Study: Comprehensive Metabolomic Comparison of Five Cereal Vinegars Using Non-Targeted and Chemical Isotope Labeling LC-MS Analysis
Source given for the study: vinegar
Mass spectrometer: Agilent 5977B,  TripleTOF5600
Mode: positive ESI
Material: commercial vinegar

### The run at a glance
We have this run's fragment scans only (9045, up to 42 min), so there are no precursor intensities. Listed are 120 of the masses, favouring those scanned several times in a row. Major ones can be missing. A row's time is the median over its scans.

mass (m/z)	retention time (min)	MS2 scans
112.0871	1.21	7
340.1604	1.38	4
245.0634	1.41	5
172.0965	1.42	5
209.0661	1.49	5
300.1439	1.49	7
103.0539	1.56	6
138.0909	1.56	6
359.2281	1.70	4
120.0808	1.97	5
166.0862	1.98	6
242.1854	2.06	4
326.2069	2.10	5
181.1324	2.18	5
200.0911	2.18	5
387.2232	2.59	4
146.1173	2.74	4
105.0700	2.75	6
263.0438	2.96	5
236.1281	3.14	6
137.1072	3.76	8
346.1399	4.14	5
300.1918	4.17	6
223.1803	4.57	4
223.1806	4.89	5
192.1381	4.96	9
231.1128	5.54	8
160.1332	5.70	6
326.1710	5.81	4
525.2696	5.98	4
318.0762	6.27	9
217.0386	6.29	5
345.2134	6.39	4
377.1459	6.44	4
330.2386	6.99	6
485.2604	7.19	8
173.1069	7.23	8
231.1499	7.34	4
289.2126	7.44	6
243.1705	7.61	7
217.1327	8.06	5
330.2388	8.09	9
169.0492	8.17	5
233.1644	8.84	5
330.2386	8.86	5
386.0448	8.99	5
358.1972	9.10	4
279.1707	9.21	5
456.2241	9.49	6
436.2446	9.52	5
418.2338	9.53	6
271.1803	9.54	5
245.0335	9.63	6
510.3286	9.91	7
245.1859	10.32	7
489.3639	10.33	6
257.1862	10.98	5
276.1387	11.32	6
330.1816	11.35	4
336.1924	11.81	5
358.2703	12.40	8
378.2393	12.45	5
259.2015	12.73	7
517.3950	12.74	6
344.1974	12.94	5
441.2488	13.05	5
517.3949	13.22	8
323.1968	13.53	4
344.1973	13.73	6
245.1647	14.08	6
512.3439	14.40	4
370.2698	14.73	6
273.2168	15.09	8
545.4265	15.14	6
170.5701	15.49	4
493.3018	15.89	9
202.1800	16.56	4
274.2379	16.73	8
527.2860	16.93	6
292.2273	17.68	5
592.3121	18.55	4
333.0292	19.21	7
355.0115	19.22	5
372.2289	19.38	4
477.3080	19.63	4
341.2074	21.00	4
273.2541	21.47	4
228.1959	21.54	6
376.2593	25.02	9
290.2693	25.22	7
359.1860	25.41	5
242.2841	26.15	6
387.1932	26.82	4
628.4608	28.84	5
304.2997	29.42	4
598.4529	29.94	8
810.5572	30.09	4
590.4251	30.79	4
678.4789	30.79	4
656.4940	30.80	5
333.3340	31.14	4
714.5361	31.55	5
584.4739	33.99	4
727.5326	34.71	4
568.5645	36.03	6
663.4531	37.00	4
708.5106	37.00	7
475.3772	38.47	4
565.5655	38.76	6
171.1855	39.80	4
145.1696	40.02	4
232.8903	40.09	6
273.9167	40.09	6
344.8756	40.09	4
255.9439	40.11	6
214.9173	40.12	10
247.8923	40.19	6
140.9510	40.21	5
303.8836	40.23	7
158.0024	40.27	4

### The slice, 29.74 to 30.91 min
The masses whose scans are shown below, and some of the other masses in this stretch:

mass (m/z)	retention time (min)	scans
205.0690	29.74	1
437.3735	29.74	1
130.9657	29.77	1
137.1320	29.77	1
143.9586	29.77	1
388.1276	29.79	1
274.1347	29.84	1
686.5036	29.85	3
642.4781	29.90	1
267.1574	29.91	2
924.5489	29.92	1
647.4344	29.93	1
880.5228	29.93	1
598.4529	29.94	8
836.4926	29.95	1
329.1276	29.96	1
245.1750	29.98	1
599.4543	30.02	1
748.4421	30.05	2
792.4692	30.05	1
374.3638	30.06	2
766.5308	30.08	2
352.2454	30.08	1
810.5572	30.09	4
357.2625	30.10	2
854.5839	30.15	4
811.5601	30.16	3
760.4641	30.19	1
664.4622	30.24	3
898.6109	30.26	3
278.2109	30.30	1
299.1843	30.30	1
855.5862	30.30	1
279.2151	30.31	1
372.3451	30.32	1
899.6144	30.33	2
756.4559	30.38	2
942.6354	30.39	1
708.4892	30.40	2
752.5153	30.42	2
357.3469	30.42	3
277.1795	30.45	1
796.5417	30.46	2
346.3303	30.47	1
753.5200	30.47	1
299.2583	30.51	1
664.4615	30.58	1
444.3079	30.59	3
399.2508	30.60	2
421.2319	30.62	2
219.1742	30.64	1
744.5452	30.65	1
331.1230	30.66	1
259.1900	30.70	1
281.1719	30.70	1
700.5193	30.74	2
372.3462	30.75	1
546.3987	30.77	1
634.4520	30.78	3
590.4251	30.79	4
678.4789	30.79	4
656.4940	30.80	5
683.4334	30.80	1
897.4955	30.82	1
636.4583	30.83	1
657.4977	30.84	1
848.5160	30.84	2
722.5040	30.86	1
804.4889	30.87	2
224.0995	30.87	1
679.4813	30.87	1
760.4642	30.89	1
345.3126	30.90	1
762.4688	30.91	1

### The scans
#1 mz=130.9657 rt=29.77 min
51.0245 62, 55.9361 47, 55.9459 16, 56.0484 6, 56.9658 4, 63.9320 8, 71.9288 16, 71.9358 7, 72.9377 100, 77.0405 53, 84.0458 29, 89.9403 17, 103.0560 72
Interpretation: Reads as inorganic or metal-containing ion.

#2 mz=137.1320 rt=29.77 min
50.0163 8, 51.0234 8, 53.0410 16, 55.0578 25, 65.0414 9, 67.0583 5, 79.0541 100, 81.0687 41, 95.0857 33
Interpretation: Composition C10H17+; not identified further.
Peak formulas, by exact mass: 95.0857 = C7H11+ | 79.0541 = C6H7+ | 51.0234 = C4H3+
Candidates, with the chance of each: citronellal, CC(C)=CCCC(C)CC=O as [M+H-H2O]+: 6% | Borneol, CC1(C)C2CCC1(C)C(O)C2 as [M+H-H2O]+: 4% | Terpinen-4-ol, CC1=CCC(O)(C(C)C)CC1 as [M+H-H2O]+: 4% | Camphene, C=C1C2CCC(C2)C1(C)C as [M+H]+: 4% | something else: 82%

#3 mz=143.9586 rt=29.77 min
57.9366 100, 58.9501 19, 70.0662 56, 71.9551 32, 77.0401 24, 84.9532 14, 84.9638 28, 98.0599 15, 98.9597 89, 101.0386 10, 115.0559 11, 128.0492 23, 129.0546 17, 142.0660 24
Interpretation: No formula scored well. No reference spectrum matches.

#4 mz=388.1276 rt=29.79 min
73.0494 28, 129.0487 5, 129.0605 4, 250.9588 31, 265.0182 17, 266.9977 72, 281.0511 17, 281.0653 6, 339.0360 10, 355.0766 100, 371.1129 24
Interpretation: Reads as siloxane background ion.

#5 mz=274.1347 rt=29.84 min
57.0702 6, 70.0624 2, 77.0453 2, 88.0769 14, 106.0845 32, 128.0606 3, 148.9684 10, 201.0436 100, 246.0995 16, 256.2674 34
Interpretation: By mass alone: 88.0769 C4H10NO+, 57.0702 C4H9+. No formula scored well. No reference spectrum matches.

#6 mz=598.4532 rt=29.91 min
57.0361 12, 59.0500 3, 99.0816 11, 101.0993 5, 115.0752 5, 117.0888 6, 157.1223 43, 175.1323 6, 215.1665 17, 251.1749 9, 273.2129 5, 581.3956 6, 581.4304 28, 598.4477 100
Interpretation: Precursor loses NH3 to 581.4304. By mass alone: 99.0816 C6H11O+, 59.0500 C3H7O+. No formula scored well. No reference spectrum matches.

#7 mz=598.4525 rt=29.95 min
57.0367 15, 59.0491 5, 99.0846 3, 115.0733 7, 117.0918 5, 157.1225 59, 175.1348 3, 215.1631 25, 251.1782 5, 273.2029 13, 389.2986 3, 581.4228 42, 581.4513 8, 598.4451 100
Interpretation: By mass alone: 117.0918 C6H13O2+, 59.0491 C3H7O+. No formula scored well. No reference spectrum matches.

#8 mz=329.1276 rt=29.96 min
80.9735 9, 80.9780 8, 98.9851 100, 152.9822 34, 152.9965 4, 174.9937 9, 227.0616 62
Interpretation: Candidate ion formulas, none certain: C12H27O6P2+ 0.21. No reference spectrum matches.

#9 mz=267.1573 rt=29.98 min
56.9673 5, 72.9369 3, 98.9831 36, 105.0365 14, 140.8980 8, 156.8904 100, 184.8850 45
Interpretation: Tentative composition C13H24NaO4+. This ion alone may not settle the call. Much of the strong signal is not assigned to this ion.

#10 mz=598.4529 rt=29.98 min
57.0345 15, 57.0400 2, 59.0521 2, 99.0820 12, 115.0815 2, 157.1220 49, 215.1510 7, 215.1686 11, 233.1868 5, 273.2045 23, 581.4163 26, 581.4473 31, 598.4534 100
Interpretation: Composition C30H64NO10+; not identified further. This scan alone may not settle the call.
Peak formulas, by exact mass: 598.4534 = C30H64NO10+ precursor | 273.2045 = C15H29O4+ | 215.1686 = C15H21N+• | 157.1220 = C9H17O2+ | 57.0345 = C3H5O+

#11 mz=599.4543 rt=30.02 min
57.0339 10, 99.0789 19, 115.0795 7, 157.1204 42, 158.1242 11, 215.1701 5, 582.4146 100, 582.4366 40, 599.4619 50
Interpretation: Composition C30H64NO10+; not identified further. What was isolated is the M+1 isotope of that ion.

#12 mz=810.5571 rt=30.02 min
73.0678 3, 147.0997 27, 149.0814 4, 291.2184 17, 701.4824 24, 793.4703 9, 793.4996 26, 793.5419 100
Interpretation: Tentative composition C41H80NO14+. This scan alone may not settle the call.

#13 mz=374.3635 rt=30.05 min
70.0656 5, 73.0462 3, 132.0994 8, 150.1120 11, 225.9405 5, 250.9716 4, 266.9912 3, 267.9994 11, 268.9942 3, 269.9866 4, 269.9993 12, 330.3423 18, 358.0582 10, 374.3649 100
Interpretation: By mass alone: 150.1120 C6H16NO3+, 70.0656 C4H8N+. Often a marker: 70.0656 (proline immonium); isomers are possible. No formula scored well. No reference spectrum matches.

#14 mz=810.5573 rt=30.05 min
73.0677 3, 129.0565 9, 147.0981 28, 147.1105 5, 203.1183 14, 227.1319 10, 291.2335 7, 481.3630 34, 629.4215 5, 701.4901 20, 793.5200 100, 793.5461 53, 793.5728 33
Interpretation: Tentative composition C41H80NO14+. This scan alone may not settle the call.

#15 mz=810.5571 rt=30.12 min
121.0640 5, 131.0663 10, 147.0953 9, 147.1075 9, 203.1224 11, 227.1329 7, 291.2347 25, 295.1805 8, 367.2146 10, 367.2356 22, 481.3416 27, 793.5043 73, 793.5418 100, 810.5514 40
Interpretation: Tentative composition C41H80NO14+. This scan alone may not settle the call.

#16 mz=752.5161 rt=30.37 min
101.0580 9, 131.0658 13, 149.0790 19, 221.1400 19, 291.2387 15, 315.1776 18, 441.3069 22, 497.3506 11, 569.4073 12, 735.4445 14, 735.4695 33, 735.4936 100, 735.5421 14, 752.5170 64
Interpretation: Tentative composition C38H74NO13+. This scan alone may not settle the call.

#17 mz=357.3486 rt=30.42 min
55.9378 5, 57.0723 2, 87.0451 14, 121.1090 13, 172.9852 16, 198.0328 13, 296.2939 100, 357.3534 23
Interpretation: Likely formula C21H44N2O2 ([M+H]+, ion C21H45N2O2+).
Peak formulas, by exact mass: 296.2939 = C19H38NO+ | 87.0451 = C4H7O2+
Candidates for C21H44N2O2 [M+H]+, with the chance of each: 3-(hexadecanoylamino)-N,N-dimethylpropan-1-amine oxide, CCCCCCCCCCCCCCCC(=O)NCCC[N+](C)(C)[O-]: 39% | something else: 61%

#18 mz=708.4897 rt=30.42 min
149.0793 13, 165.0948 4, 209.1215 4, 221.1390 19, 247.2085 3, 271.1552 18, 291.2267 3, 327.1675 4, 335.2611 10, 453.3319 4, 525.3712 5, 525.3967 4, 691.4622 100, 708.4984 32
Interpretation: Likely formula C36H66O12 ([M+NH4]+, ion C36H70NO12+).
Peak formulas, by exact mass: 708.4984 = C36H70NO12+ precursor | 691.4622 = C36H67O12+ | 271.1552 = C14H23O5+ | 221.1390 = C10H21O5+

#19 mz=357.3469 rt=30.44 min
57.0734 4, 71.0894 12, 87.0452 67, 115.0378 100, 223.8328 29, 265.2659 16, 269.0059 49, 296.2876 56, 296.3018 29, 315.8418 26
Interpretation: Composition C21H45N2O2+; not identified further. This scan alone may not settle the call. Much of the strong signal is not assigned to this ion.

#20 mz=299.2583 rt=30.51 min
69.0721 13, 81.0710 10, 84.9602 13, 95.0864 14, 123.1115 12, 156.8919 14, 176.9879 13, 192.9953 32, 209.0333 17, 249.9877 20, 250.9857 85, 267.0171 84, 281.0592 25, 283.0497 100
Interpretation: Likely formula C18H34O3 ([M+H]+, ion C18H35O3+). Much of the strong signal is not assigned to this ion.

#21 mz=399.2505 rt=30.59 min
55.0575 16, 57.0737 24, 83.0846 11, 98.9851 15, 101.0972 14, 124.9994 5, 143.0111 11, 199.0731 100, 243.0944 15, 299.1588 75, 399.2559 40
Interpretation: Tri(butoxyethyl)phosphate, C18H39O7P, [M+H]+, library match (level 2). SMILES CCCCOCCOP(=O)(OCCOCCCC)OCCOCCCC.
Peak formulas, by exact mass: 399.2559 = C18H40O7P+ precursor | 199.0731 = C6H16O5P+ | 143.0111 = C2H8O5P+ | 124.9994 = C2H6O4P+ | 101.0972 = C6H13O+ | 98.9851 = H4O4P+ | 83.0846 = C6H11+

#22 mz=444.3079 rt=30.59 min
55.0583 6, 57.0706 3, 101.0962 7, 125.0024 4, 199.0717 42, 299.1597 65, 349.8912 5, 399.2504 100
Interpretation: Tentative composition C20H47NO7P+. This scan alone may not settle the call.

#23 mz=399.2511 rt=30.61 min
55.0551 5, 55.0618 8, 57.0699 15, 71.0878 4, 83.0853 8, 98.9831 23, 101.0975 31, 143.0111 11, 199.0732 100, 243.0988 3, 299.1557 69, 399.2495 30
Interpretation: Likely Tri(butoxyethyl)phosphate, CCCCOCCOP(=O)(OCCOCCCC)OCCOCCCC (C18H39O7P, [M+H]+). Likely class: Organic phosphoric acids and derivatives.
Peak formulas, by exact mass: 399.2495 = C18H40O7P+ precursor | 199.0732 = C6H16O5P+ | 143.0111 = C2H8O5P+ | 83.0853 = C6H11+ | 57.0699 = C4H9+ | 55.0551 = C4H7+
Candidates for C18H39O7P [M+H]+, with the chance of each: Tri(butoxyethyl)phosphate, CCCCOCCOP(=O)(OCCOCCCC)OCCOCCCC: 89% | something else: 11%

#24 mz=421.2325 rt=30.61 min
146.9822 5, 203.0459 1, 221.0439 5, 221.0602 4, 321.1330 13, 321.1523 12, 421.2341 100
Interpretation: Comes out with scan 21, and together they fit one molecule, C18H39O7P, as [M+H]+ there and [M+Na]+ here. That would make the ion C18H39NaO7P+.

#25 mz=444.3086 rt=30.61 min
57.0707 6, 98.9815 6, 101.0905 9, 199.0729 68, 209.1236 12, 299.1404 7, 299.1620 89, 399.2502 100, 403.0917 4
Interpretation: Likely formula C20H43O7P ([M+NH4]+, ion C20H47NO7P+). This scan alone may not settle the call.
Peak formulas, by exact mass: 399.2502 = C18H40O7P+ | 299.1620 = C12H28O6P+ | 199.0729 = C6H16O5P+ | 57.0707 = C4H9+

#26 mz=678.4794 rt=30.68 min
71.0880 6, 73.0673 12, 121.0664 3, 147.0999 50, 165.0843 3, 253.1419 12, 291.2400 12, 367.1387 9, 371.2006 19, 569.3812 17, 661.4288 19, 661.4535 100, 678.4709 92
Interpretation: Precursor loses NH3 to 661.4535. No formula scored well. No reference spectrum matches.

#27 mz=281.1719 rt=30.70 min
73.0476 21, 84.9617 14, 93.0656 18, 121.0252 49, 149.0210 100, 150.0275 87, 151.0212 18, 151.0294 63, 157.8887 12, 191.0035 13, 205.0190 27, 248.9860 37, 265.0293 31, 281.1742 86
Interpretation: Composition C14H26NaO4+; not identified further. This ion alone may not settle the call.

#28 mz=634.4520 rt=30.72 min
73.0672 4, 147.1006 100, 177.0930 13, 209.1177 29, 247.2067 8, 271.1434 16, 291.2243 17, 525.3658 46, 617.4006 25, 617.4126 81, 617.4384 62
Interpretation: Composition C33H64NO10+; not identified further. This scan alone may not settle the call.

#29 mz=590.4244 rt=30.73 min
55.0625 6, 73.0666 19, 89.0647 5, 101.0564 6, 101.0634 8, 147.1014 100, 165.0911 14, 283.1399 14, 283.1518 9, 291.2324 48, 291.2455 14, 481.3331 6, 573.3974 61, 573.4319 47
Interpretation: Tentatively CCCCCCCCCc1ccc(OCCOCCOCCOCCOCCOCCOCCOCCO)cc1 (C31H56O9, [M+NH4]+). This scan alone may not settle the call.
Peak formulas, by exact mass: 573.3974 = C31H57O9+ | 291.2324 = C19H31O2+ | 283.1399 = C11H23O8+ | 165.0911 = C10H13O2+ | 147.1014 = C7H15O3+
Candidates for C31H56O9 [M+NH4]+, with the chance of each: CCCCCCCCCc1ccc(OCCOCCOCCOCCOCCOCCOCCOCCO)cc1: 63% | something else: 37%

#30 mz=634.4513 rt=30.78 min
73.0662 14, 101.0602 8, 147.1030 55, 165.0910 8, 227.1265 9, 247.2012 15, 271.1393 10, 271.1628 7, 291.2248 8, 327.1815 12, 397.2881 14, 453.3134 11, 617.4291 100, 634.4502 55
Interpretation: Likely formula C33H60O10 ([M+NH4]+, ion C33H64NO10+).
Peak formulas, by exact mass: 634.4502 = C33H64NO10+ precursor | 617.4291 = C33H61O10+ | 327.1815 = C17H27O6+ | 271.1393 = C10H23O8+ | 227.1265 = C12H19O4+ | 165.0910 = C10H13O2+ | 147.1030 = C7H15O3+ | 101.0602 = C5H9O2+

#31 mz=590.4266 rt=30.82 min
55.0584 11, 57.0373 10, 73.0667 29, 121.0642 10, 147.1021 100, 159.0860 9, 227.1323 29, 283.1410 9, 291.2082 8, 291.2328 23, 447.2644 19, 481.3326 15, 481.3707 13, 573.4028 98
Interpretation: Composition C31H60NO9+; not identified further.
Peak formulas, by exact mass: 573.4028 = C31H57O9+ | 291.2328 = C19H31O2+ | 283.1410 = C11H23O8+ | 227.1323 = C15H17NO+• | 147.1021 = C7H15O3+ | 121.0642 = C8H9O+

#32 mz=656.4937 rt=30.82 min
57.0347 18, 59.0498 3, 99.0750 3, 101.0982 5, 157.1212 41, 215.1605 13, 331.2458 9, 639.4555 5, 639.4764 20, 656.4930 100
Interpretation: By mass alone: 59.0498 C3H7O+, 57.0347 C3H5O+. No formula scored well. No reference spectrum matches.

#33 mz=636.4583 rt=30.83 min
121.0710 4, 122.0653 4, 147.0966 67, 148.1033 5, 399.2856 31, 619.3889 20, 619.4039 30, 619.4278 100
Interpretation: Tentative composition C33H64NO10+. What was isolated is the M+2 isotope of that ion.

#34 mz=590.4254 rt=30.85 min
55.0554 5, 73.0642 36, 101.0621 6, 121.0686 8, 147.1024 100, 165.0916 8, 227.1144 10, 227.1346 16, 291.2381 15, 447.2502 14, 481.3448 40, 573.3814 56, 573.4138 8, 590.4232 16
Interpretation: Tentative composition C31H60NO9+. This scan alone may not settle the call.

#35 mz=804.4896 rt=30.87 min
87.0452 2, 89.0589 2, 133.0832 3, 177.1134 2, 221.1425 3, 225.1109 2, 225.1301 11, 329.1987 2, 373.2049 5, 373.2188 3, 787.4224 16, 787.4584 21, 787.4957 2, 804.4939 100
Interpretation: By mass alone: 89.0589 C4H9O2+, 87.0452 C4H7O2+. No formula scored well. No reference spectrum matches.

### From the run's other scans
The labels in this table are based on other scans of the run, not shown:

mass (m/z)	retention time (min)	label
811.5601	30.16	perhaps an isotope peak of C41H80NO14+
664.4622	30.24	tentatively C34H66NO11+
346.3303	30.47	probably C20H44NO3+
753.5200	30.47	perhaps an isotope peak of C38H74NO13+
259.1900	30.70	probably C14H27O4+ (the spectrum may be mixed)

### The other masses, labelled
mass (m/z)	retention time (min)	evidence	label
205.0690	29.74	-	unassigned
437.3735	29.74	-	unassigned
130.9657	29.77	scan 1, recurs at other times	probably an inorganic or metal-containing ion (perhaps background, or a peak's tail)
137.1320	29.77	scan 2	C10H17+
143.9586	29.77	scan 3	unassigned
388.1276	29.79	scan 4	probably a siloxane background ion
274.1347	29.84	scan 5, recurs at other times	unassigned (perhaps background, or a peak's tail)
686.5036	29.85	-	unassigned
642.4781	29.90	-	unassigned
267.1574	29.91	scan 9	tentatively C13H24NaO4+ (the spectrum may be mixed)
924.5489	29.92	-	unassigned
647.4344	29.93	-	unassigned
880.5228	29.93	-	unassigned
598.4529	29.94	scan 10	probably C30H64NO10+
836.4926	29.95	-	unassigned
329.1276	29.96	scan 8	unassigned
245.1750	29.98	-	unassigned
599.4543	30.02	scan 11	perhaps an isotope peak of C30H64NO10+
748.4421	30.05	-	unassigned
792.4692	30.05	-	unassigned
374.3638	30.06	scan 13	unassigned
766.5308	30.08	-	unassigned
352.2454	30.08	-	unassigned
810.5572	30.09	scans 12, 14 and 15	tentatively C41H80NO14+
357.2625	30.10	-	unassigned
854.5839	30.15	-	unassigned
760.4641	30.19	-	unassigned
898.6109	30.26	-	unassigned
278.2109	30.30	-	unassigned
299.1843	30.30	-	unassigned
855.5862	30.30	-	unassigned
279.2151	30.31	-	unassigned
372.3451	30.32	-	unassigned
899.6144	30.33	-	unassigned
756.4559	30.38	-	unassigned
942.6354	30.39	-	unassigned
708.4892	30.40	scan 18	probably C36H66O12 [M+NH4]+
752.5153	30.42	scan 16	tentatively C38H74NO13+
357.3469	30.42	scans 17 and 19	probably C21H44N2O2 [M+H]+
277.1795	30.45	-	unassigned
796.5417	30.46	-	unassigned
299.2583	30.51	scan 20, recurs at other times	probably C18H34O3 [M+H]+ (the spectrum may be mixed) (perhaps background, or a peak's tail)
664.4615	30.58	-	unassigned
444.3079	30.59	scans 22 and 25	probably C20H43O7P [M+NH4]+
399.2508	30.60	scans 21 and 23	putatively Tri(butoxyethyl)phosphate, C18H39O7P [M+H]+, usually a lab contaminant
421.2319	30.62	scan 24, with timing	probably [M+Na]+ of the molecule that gives 399.2508 (putatively Tri(butoxyethyl)phosphate), usually a lab contaminant
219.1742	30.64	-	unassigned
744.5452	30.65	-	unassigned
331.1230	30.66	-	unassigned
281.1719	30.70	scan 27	probably C14H26NaO4+
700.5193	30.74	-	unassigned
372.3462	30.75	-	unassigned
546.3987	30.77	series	likely a PEG-type polymer or detergent, in a series with steps of C2H4O
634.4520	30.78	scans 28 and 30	probably C33H60O10 [M+NH4]+, in a PEG-type series, so probably a contaminant
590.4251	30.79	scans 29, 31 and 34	tentatively CCCCCCCCCc1ccc(OCCOCCOCCOCCOCCOCCOCCOCCO)cc1, C31H56O9 [M+NH4]+, usually a lab contaminant
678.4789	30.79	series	likely a PEG-type polymer or detergent, in a series with steps of C2H4O
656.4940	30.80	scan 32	unassigned
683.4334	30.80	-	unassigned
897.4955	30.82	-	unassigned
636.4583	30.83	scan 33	perhaps an isotope peak of C33H64NO10+
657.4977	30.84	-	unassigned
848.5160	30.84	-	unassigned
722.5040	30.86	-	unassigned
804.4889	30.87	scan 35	unassigned
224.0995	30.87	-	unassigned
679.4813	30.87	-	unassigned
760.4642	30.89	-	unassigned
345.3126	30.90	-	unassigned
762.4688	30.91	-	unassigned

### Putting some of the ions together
- At 30.60 min, 2 masses probably come from one molecule, putatively Tri(butoxyethyl)phosphate (C18H39O7P), usually a lab contaminant: 399.2508 [M+H]+ and 421.2319 [M+Na]+.